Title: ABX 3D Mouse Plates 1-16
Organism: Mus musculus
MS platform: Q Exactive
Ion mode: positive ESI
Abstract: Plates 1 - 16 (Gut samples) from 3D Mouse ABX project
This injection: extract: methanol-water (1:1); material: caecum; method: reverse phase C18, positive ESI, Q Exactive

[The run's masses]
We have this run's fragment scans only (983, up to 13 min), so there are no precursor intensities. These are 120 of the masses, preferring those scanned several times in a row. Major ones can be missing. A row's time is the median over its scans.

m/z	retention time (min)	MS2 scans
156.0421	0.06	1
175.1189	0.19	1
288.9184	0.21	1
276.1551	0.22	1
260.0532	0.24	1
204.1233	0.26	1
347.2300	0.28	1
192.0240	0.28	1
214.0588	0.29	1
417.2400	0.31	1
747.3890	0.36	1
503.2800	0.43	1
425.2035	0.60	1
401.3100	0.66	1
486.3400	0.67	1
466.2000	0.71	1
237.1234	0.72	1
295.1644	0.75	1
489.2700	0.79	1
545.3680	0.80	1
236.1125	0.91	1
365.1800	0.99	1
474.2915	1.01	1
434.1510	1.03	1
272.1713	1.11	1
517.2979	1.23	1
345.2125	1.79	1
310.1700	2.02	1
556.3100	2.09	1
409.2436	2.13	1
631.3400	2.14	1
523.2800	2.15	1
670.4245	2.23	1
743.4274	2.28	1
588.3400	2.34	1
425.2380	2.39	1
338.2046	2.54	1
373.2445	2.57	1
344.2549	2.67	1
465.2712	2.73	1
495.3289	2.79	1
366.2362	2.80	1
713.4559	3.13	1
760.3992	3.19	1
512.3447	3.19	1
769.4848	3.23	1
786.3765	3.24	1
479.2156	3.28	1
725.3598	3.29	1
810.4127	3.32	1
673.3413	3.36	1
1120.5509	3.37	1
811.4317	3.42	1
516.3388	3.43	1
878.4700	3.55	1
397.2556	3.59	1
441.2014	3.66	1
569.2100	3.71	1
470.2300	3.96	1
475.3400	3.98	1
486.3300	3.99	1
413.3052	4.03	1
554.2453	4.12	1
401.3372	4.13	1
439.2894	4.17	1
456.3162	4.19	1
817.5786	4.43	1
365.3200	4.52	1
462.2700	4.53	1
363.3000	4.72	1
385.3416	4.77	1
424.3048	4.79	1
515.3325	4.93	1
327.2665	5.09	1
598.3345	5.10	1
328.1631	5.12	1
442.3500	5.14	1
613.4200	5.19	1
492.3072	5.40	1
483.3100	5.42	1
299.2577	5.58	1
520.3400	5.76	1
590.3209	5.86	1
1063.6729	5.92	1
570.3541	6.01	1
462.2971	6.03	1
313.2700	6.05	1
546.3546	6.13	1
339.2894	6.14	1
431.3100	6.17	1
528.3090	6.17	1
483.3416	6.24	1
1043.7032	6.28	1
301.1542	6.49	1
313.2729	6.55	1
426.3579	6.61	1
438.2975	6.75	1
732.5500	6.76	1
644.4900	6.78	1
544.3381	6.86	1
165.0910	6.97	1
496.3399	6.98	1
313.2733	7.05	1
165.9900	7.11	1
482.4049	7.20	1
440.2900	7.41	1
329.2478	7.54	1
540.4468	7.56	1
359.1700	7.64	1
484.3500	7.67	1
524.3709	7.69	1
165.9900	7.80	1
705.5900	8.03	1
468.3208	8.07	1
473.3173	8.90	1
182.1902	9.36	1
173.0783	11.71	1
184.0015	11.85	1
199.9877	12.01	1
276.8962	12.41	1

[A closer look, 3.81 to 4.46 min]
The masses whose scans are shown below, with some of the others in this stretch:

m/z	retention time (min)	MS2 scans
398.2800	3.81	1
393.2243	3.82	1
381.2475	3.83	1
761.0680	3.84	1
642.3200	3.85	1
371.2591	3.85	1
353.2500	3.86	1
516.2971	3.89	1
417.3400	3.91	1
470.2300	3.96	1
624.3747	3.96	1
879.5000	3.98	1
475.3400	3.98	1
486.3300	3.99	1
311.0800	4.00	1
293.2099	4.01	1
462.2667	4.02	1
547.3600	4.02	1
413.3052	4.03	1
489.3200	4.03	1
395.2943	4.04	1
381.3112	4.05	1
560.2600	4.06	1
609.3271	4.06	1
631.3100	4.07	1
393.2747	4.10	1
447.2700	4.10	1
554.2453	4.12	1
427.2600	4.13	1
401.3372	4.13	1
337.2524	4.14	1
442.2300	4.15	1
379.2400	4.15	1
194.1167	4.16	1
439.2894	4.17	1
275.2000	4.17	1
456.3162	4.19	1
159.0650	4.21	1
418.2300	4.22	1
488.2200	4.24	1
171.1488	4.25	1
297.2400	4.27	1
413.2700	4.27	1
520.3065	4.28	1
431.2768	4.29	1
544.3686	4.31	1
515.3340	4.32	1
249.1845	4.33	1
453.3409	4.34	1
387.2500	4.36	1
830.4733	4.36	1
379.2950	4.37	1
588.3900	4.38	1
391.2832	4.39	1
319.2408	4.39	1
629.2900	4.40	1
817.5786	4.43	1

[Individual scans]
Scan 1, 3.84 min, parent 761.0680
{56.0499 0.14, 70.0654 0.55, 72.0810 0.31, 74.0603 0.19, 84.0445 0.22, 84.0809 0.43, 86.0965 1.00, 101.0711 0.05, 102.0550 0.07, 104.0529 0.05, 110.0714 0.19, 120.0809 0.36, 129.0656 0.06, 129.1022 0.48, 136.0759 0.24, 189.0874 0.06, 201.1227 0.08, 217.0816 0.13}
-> Fragments with one fitting formula: 136.0759 C8H10NO+, 129.1022 C6H13N2O+, 129.0656 C5H9N2O2+, 120.0809 C8H10N+, 110.0714 C5H8N3+, 102.0550 C4H8NO2+, 101.0711 C4H9N2O+, 86.0965 C5H12N+, 84.0809 C5H10N+, 84.0445 C4H6NO+, 74.0603 C3H8NO+, 72.0810 C4H10N+, 70.0654 C4H8N+, 56.0499 C3H6N+.

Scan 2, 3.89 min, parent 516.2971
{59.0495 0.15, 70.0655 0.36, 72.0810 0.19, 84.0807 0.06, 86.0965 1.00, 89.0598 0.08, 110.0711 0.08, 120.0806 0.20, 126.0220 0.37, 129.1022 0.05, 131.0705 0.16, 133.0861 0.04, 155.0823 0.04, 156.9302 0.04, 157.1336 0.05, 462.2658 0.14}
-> [M+H]+ of C26H45NO7S; a weak lead is taurohyocholic acid, CC(CCC(=O)NCCS(=O)(=O)O)C1CCC2C3C(O)C(O)C4CC(O)CCC4(C)C3CCC12C or something close to it. This scan alone may not settle the call. (p = 0.66).
Peaks:
  462.2658 C26H40NO4S+ loss of 3 H2O
  131.0705 C6H11O3+
  126.0220 C2H8NO3S+
  120.0806 C8H10N+
  86.0965 C5H12N+
  84.0807 C5H10N+
  72.0810 C4H10N+
  70.0655 C4H8N+
  59.0495 C3H7O+
Chance of each structure for C26H45NO7S [M+H]+:
  0.08 taurohyocholic acid, CC(CCC(=O)NCCS(=O)(=O)O)C1CCC2C3C(O)C(O)C4CC(O)CCC4(C)C3CCC12C
  0.05 CC(CCC(=O)NCCS(=O)(=O)O)C1CCC2C3(O)CCC4CC(O)CCC4(C)C3CC(O)C12C
  0.87 none of these

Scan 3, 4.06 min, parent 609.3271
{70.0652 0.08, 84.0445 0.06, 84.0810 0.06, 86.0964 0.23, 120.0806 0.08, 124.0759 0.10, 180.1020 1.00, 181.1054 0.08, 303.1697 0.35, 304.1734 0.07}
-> Best ion formula, uncertain: C33H45N4O7+. (p = 0.52).
Peaks:
  303.1697 C17H23N2O3+
  180.1020 C10H14NO2+
  124.0759 C7H10NO+
  120.0806 C8H10N+
  86.0964 C5H12N+
  84.0810 C5H10N+
  84.0445 C4H6NO+
  70.0652 C4H8N+

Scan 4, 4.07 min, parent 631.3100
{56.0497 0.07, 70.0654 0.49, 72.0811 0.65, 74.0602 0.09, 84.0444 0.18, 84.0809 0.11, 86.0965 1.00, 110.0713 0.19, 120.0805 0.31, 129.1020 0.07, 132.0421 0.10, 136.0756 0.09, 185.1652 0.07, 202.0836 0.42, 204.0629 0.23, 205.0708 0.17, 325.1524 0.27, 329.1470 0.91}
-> Ion C30H51N2O8S2+, likely [M+H]+ of C30H50N2O8S2; structure open. (p = 0.80). Class: Steroids and steroid derivatives. This scan alone may not settle the call.
Peaks:
  185.1652 C10H21N2O+
  136.0756 C8H10NO+
  129.1020 C6H13N2O+
  120.0805 C8H10N+
  86.0965 C5H12N+
  84.0809 C5H10N+
  84.0444 C4H6NO+
  74.0602 C3H8NO+
  72.0811 C4H10N+
  70.0654 C4H8N+
  56.0497 C3H6N+
Chance of each structure for C30H50N2O8S2 [M+H]+:
  0.16 CC(CCC(=O)NC(CSSCC(N)C(=O)O)C(=O)O)C1CCC2C3C(O)CC4CC(O)CCC4(C)C3CC(O)C12C (in silico)
  0.84 none of these

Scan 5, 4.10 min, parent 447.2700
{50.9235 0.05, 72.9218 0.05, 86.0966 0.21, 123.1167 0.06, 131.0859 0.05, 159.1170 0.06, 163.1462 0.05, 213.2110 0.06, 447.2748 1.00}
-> Fragments with one fitting formula: 159.1170 C12H15+, 131.0859 C10H11+, 123.1167 C9H15+, 86.0966 C5H12N+. Ranked ion formulas (unconfirmed): C21H39N2O8+ 0.14.

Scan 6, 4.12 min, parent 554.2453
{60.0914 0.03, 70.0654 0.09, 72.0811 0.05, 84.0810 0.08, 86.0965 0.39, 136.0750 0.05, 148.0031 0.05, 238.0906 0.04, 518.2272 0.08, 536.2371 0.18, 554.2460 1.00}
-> Neutral losses: H2O to 536.2371. Fragments with one fitting formula: 86.0965 C5H12N+, 84.0810 C5H10N+, 72.0811 C4H10N+, 70.0654 C4H8N+.

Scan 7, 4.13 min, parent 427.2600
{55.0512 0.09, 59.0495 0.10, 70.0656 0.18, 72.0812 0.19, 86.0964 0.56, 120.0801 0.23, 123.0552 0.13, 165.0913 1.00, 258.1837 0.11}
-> Fragments with one fitting formula: 123.0552 C6H7N2O+, 120.0801 C8H10N+, 86.0964 C5H12N+, 72.0812 C4H10N+, 70.0656 C4H8N+, 59.0495 C3H7O+. Ranked ion formulas (unconfirmed): C25H35N2O4+ 0.21.

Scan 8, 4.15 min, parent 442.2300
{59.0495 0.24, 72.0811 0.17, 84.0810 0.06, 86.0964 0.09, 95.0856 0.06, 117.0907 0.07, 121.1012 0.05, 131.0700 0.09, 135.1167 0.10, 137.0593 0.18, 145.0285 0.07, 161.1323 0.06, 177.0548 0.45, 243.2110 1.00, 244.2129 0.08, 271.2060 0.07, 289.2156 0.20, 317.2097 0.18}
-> Fragments with one fitting formula: 161.1323 C12H17+, 135.1167 C10H15+, 121.1012 C9H13+, 95.0856 C7H11+, 86.0964 C5H12N+, 84.0810 C5H10N+, 72.0811 C4H10N+, 59.0495 C3H7O+.

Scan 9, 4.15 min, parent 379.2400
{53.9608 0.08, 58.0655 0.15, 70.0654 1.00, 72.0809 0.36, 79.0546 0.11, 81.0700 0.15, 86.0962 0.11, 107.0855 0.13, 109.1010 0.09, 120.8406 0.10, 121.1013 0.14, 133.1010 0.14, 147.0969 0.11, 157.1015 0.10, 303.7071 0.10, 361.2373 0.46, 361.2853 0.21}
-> Fragments with one fitting formula: 157.1015 C12H13+, 133.1010 C10H13+, 121.1013 C9H13+, 109.1010 C8H13+, 107.0855 C8H11+, 86.0962 C5H12N+, 81.0700 C6H9+, 79.0546 C6H7+, 72.0809 C4H10N+, 70.0654 C4H8N+, 58.0655 C3H8N+.

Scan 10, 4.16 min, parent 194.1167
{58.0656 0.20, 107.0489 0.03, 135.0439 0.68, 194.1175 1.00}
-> [M]+ of C11H16NO2; best candidate, uncertain: (4-carboxyphenyl)methyl-trimethylazanium, C[N+](C)(C)Cc1ccc(C(=O)O)cc1. (p = 0.58).
Peaks:
  194.1175 precursor
  135.0439 C8H7O2+ loss of C3H9N
  107.0489 C7H7O+ loss of C4H9NO
  58.0656 C3H8N+
Chance of each structure for C11H16NO2 [M]+:
  0.58 (4-carboxyphenyl)methyl-trimethylazanium, C[N+](C)(C)Cc1ccc(C(=O)O)cc1
  0.06 (3-carboxyphenyl)methyl-trimethylazanium, C[N+](C)(C)Cc1cccc(C(=O)O)c1
  0.36 none of these

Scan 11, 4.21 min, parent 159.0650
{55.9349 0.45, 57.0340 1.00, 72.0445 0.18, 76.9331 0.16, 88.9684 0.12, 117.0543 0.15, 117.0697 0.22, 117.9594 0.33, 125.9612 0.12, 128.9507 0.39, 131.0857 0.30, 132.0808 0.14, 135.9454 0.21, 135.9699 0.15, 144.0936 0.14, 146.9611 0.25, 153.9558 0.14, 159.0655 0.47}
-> Ion C7H11O4+, likely [M+H]+ of C7H10O4; structure open.

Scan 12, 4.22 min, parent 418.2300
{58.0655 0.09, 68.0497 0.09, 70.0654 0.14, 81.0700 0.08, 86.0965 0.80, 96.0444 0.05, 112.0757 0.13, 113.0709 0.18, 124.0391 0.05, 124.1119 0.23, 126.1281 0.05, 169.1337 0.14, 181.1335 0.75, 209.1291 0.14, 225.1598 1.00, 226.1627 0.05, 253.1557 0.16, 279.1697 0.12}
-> Fragments with one fitting formula: 169.1337 C9H17N2O+, 124.1119 C8H14N+, 113.0709 C5H9N2O+, 112.0757 C6H10NO+, 86.0965 C5H12N+, 81.0700 C6H9+, 70.0654 C4H8N+, 68.0497 C4H6N+, 58.0655 C3H8N+.

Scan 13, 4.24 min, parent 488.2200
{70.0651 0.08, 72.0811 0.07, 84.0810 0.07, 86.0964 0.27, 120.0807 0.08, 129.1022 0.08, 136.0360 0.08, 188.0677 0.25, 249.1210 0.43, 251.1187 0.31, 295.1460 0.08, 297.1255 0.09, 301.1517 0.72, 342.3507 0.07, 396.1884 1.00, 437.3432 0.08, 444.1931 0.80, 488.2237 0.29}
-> Fragments with one fitting formula: 129.1022 C6H13N2O+, 120.0807 C8H10N+, 86.0964 C5H12N+, 84.0810 C5H10N+, 72.0811 C4H10N+, 70.0651 C4H8N+.

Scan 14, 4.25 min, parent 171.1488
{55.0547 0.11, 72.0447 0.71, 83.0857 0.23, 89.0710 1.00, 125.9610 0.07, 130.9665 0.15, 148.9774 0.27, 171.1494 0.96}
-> Ion C9H19N2O+, likely [M+H]+ of C9H18N2O; structure open. (p = 0.88).
Peaks:
  171.1494 precursor
  89.0710 C3H9N2O+ loss of C6H10
  83.0857 C6H11+ loss of C3H8N2O
  72.0447 C3H6NO+ loss of C6H13N
  55.0547 C4H7+
Chance of each structure for C9H18N2O [M+H]+:
  0.28 3-Cyclohexyl-1,1-dimethylurea, CN(C)C(=O)NC1CCCCC1
  0.72 none of these

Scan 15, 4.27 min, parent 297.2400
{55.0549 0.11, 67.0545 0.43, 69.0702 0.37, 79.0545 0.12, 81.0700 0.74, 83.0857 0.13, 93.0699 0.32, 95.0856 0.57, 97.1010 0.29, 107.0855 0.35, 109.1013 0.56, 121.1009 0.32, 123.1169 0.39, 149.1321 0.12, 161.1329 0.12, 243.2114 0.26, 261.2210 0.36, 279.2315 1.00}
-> Fragments with one fitting formula: 97.1010 C7H13+, 95.0856 C7H11+, 93.0699 C7H9+, 83.0857 C6H11+, 81.0700 C6H9+, 79.0545 C6H7+, 69.0702 C5H9+, 67.0545 C5H7+, 55.0549 C4H7+.

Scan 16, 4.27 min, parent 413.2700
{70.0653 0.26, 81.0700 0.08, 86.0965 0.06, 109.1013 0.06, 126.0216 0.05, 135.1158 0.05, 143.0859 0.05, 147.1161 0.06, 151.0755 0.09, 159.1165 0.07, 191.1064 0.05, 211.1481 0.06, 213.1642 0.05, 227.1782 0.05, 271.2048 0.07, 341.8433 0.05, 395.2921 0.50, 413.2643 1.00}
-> Fragments with one fitting formula: 159.1165 C12H15+, 143.0859 C11H11+, 109.1013 C8H13+, 86.0965 C5H12N+, 81.0700 C6H9+, 70.0653 C4H8N+.

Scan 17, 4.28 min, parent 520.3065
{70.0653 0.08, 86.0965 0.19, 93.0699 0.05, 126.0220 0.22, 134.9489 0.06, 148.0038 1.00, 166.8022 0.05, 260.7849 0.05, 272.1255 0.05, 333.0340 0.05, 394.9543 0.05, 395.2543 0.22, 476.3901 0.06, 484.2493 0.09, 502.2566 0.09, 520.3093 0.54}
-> Best ion formula, uncertain: C27H47NNaO5S+. This scan alone may not settle the call. (p = 0.70).
Peaks:
  520.3093 precursor
  272.1255 C14H19NNaO3+
  126.0220 C2H8NO3S+
  93.0699 C7H9+
  86.0965 C5H12N+
  70.0653 C4H8N+

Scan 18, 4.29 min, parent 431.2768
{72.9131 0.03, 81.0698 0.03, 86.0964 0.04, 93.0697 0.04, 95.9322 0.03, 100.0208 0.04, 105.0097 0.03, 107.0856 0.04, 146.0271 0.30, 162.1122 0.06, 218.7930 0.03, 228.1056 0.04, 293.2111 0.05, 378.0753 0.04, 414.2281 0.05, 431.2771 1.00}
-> Fragments with one fitting formula: 107.0856 C8H11+, 93.0697 C7H9+, 86.0964 C5H12N+, 81.0698 C6H9+.

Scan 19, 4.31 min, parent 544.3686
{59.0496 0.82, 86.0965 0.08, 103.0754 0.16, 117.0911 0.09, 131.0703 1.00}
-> Fragments with one fitting formula: 131.0703 C6H11O3+, 117.0911 C6H13O2+, 103.0754 C5H11O2+, 86.0965 C5H12N+, 59.0496 C3H7O+.

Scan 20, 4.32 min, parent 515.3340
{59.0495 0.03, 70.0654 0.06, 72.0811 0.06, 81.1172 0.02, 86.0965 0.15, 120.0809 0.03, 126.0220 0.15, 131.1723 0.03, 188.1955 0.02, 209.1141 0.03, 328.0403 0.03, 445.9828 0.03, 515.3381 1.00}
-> Fragments with one fitting formula: 120.0809 C8H10N+, 86.0965 C5H12N+, 72.0811 C4H10N+, 70.0654 C4H8N+, 59.0495 C3H7O+.

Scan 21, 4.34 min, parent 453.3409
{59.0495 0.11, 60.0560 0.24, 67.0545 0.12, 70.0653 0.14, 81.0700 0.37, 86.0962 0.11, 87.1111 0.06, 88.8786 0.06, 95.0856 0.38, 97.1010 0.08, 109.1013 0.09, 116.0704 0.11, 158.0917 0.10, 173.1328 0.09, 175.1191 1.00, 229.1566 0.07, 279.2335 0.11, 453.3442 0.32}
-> Fragments with one fitting formula: 173.1328 C13H17+, 116.0704 C5H10NO2+, 109.1013 C8H13+, 97.1010 C7H13+, 95.0856 C7H11+, 86.0962 C5H12N+, 81.0700 C6H9+, 70.0653 C4H8N+, 67.0545 C5H7+, 59.0495 C3H7O+.

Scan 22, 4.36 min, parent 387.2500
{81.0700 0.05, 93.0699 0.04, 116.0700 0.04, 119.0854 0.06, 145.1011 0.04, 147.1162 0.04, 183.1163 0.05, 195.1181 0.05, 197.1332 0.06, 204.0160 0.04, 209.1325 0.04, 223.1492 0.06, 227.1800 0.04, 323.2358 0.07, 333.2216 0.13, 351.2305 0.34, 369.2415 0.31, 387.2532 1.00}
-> Neutral losses: 2 H2O to 351.2305. Fragments with one fitting formula: 147.1162 C11H15+, 145.1011 C11H13+, 119.0854 C9H11+, 116.0700 C5H10NO2+, 93.0699 C7H9+, 81.0700 C6H9+.

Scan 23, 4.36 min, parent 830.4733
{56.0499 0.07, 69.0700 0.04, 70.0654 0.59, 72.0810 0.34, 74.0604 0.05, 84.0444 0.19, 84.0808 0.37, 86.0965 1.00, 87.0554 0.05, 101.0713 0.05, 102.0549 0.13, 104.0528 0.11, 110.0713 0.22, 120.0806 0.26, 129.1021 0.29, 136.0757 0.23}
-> Fragments with one fitting formula: 136.0757 C8H10NO+, 129.1021 C6H13N2O+, 120.0806 C8H10N+, 110.0713 C5H8N3+, 102.0549 C4H8NO2+, 86.0965 C5H12N+, 84.0808 C5H10N+, 84.0444 C4H6NO+, 72.0810 C4H10N+, 70.0654 C4H8N+, 56.0499 C3H6N+.

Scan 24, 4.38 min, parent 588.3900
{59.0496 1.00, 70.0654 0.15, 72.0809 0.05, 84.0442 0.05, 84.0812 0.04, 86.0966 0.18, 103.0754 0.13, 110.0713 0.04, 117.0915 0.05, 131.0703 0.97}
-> Fragments with one fitting formula: 131.0703 C6H11O3+, 103.0754 C5H11O2+, 86.0966 C5H12N+, 84.0442 C4H6NO+, 70.0654 C4H8N+, 59.0496 C3H7O+.

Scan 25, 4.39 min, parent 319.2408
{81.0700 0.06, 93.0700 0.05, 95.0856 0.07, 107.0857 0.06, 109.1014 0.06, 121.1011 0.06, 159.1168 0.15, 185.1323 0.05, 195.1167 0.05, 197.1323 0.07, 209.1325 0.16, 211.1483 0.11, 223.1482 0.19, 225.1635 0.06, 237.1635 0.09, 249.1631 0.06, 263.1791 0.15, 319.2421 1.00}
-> Best ion formula, uncertain: C24H31+. This scan alone may not settle the call. (p = 0.72).
Peaks:
  319.2421 precursor
  263.1791 C20H23+ loss of C4H8
  249.1631 C19H21+ loss of C5H10
  237.1635 C18H21+ loss of C6H10
  225.1635 C17H21+ loss of C7H10
  223.1482 C17H19+ loss of C7H12
  211.1483 C16H19+
  209.1325 C16H17+
  197.1323 C15H17+
  195.1167 C15H15+
  185.1323 C14H17+
  159.1168 C12H15+
  121.1011 C9H13+
  109.1014 C8H13+
  107.0857 C8H11+
  95.0856 C7H11+
  93.0700 C7H9+
  81.0700 C6H9+

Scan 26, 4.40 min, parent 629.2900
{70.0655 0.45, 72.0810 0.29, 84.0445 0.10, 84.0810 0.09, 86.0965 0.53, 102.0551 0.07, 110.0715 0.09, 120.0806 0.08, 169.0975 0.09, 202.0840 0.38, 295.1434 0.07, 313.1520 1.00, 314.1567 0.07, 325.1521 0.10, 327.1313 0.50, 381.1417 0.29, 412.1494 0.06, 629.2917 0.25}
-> Fragments with one fitting formula: 169.0975 C8H13N2O2+, 120.0806 C8H10N+, 110.0715 C5H8N3+, 102.0551 C4H8NO2+, 86.0965 C5H12N+, 84.0810 C5H10N+, 84.0445 C4H6NO+, 72.0810 C4H10N+, 70.0655 C4H8N+.

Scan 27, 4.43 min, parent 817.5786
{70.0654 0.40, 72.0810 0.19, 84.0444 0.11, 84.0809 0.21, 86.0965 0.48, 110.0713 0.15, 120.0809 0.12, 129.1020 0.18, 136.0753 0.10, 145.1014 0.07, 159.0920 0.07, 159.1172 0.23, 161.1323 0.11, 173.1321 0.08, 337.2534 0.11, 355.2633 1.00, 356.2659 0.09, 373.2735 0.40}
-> Fragments with one fitting formula: 173.1321 C13H17+, 161.1323 C12H17+, 159.1172 C12H15+, 159.0920 C10H11N2+, 145.1014 C11H13+, 129.1020 C6H13N2O+, 120.0809 C8H10N+, 110.0713 C5H8N3+, 86.0965 C5H12N+, 84.0809 C5H10N+, 84.0444 C4H6NO+, 72.0810 C4H10N+, 70.0654 C4H8N+.

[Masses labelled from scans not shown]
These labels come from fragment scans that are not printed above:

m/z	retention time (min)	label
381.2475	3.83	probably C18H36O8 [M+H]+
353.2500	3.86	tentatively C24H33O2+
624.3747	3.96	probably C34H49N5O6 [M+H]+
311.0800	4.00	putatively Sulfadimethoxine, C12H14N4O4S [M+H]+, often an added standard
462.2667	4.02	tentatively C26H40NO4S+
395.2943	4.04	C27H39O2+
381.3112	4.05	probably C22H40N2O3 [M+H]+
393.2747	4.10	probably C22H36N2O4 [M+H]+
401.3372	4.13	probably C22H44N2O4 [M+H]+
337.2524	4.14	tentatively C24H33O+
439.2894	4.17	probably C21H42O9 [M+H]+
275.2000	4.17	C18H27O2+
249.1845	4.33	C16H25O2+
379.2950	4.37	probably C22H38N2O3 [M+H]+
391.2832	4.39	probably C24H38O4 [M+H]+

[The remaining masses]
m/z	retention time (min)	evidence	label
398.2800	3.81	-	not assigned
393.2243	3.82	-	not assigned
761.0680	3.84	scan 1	not assigned
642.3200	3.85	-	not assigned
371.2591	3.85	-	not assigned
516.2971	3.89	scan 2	tentatively taurohyocholic acid or an isomer, C26H45NO7S [M+H]+
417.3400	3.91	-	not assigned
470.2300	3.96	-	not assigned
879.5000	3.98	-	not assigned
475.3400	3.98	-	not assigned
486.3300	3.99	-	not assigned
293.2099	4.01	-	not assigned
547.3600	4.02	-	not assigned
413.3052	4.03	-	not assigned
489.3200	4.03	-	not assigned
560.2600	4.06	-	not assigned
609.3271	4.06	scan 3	tentatively C33H45N4O7+
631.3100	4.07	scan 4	probably C30H50N2O8S2 [M+H]+
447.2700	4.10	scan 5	not assigned
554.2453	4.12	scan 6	not assigned
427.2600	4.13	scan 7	not assigned
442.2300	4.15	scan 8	not assigned
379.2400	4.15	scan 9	not assigned
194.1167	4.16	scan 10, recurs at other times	tentatively (4-carboxyphenyl)methyl-trimethylazanium, C11H16NO2 [M]+, usually a lab contaminant (perhaps background, or a peak's tail)
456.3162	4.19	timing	probably [M+NH4]+ of the molecule that gives 439.2894 (C21H42O9)
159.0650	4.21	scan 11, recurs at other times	probably C7H10O4 [M+H]+ (perhaps background, or a peak's tail)
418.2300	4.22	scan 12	not assigned
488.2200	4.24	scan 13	not assigned
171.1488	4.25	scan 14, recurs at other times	probably C9H18N2O [M+H]+ (perhaps background, or a peak's tail)
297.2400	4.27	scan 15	not assigned
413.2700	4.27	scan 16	not assigned
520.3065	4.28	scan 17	tentatively C27H47NNaO5S+
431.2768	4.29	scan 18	not assigned
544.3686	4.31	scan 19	not assigned
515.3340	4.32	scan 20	not assigned
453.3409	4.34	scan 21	not assigned
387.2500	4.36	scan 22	not assigned
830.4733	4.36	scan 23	not assigned
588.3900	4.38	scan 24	not assigned
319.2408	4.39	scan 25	tentatively C24H31+
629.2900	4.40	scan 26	not assigned
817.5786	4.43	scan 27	not assigned

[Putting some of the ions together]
- At 4.17 min, 2 masses probably come from one molecule, C21H42O9: 439.2894 [M+H]+ and 456.3162 [M+NH4]+.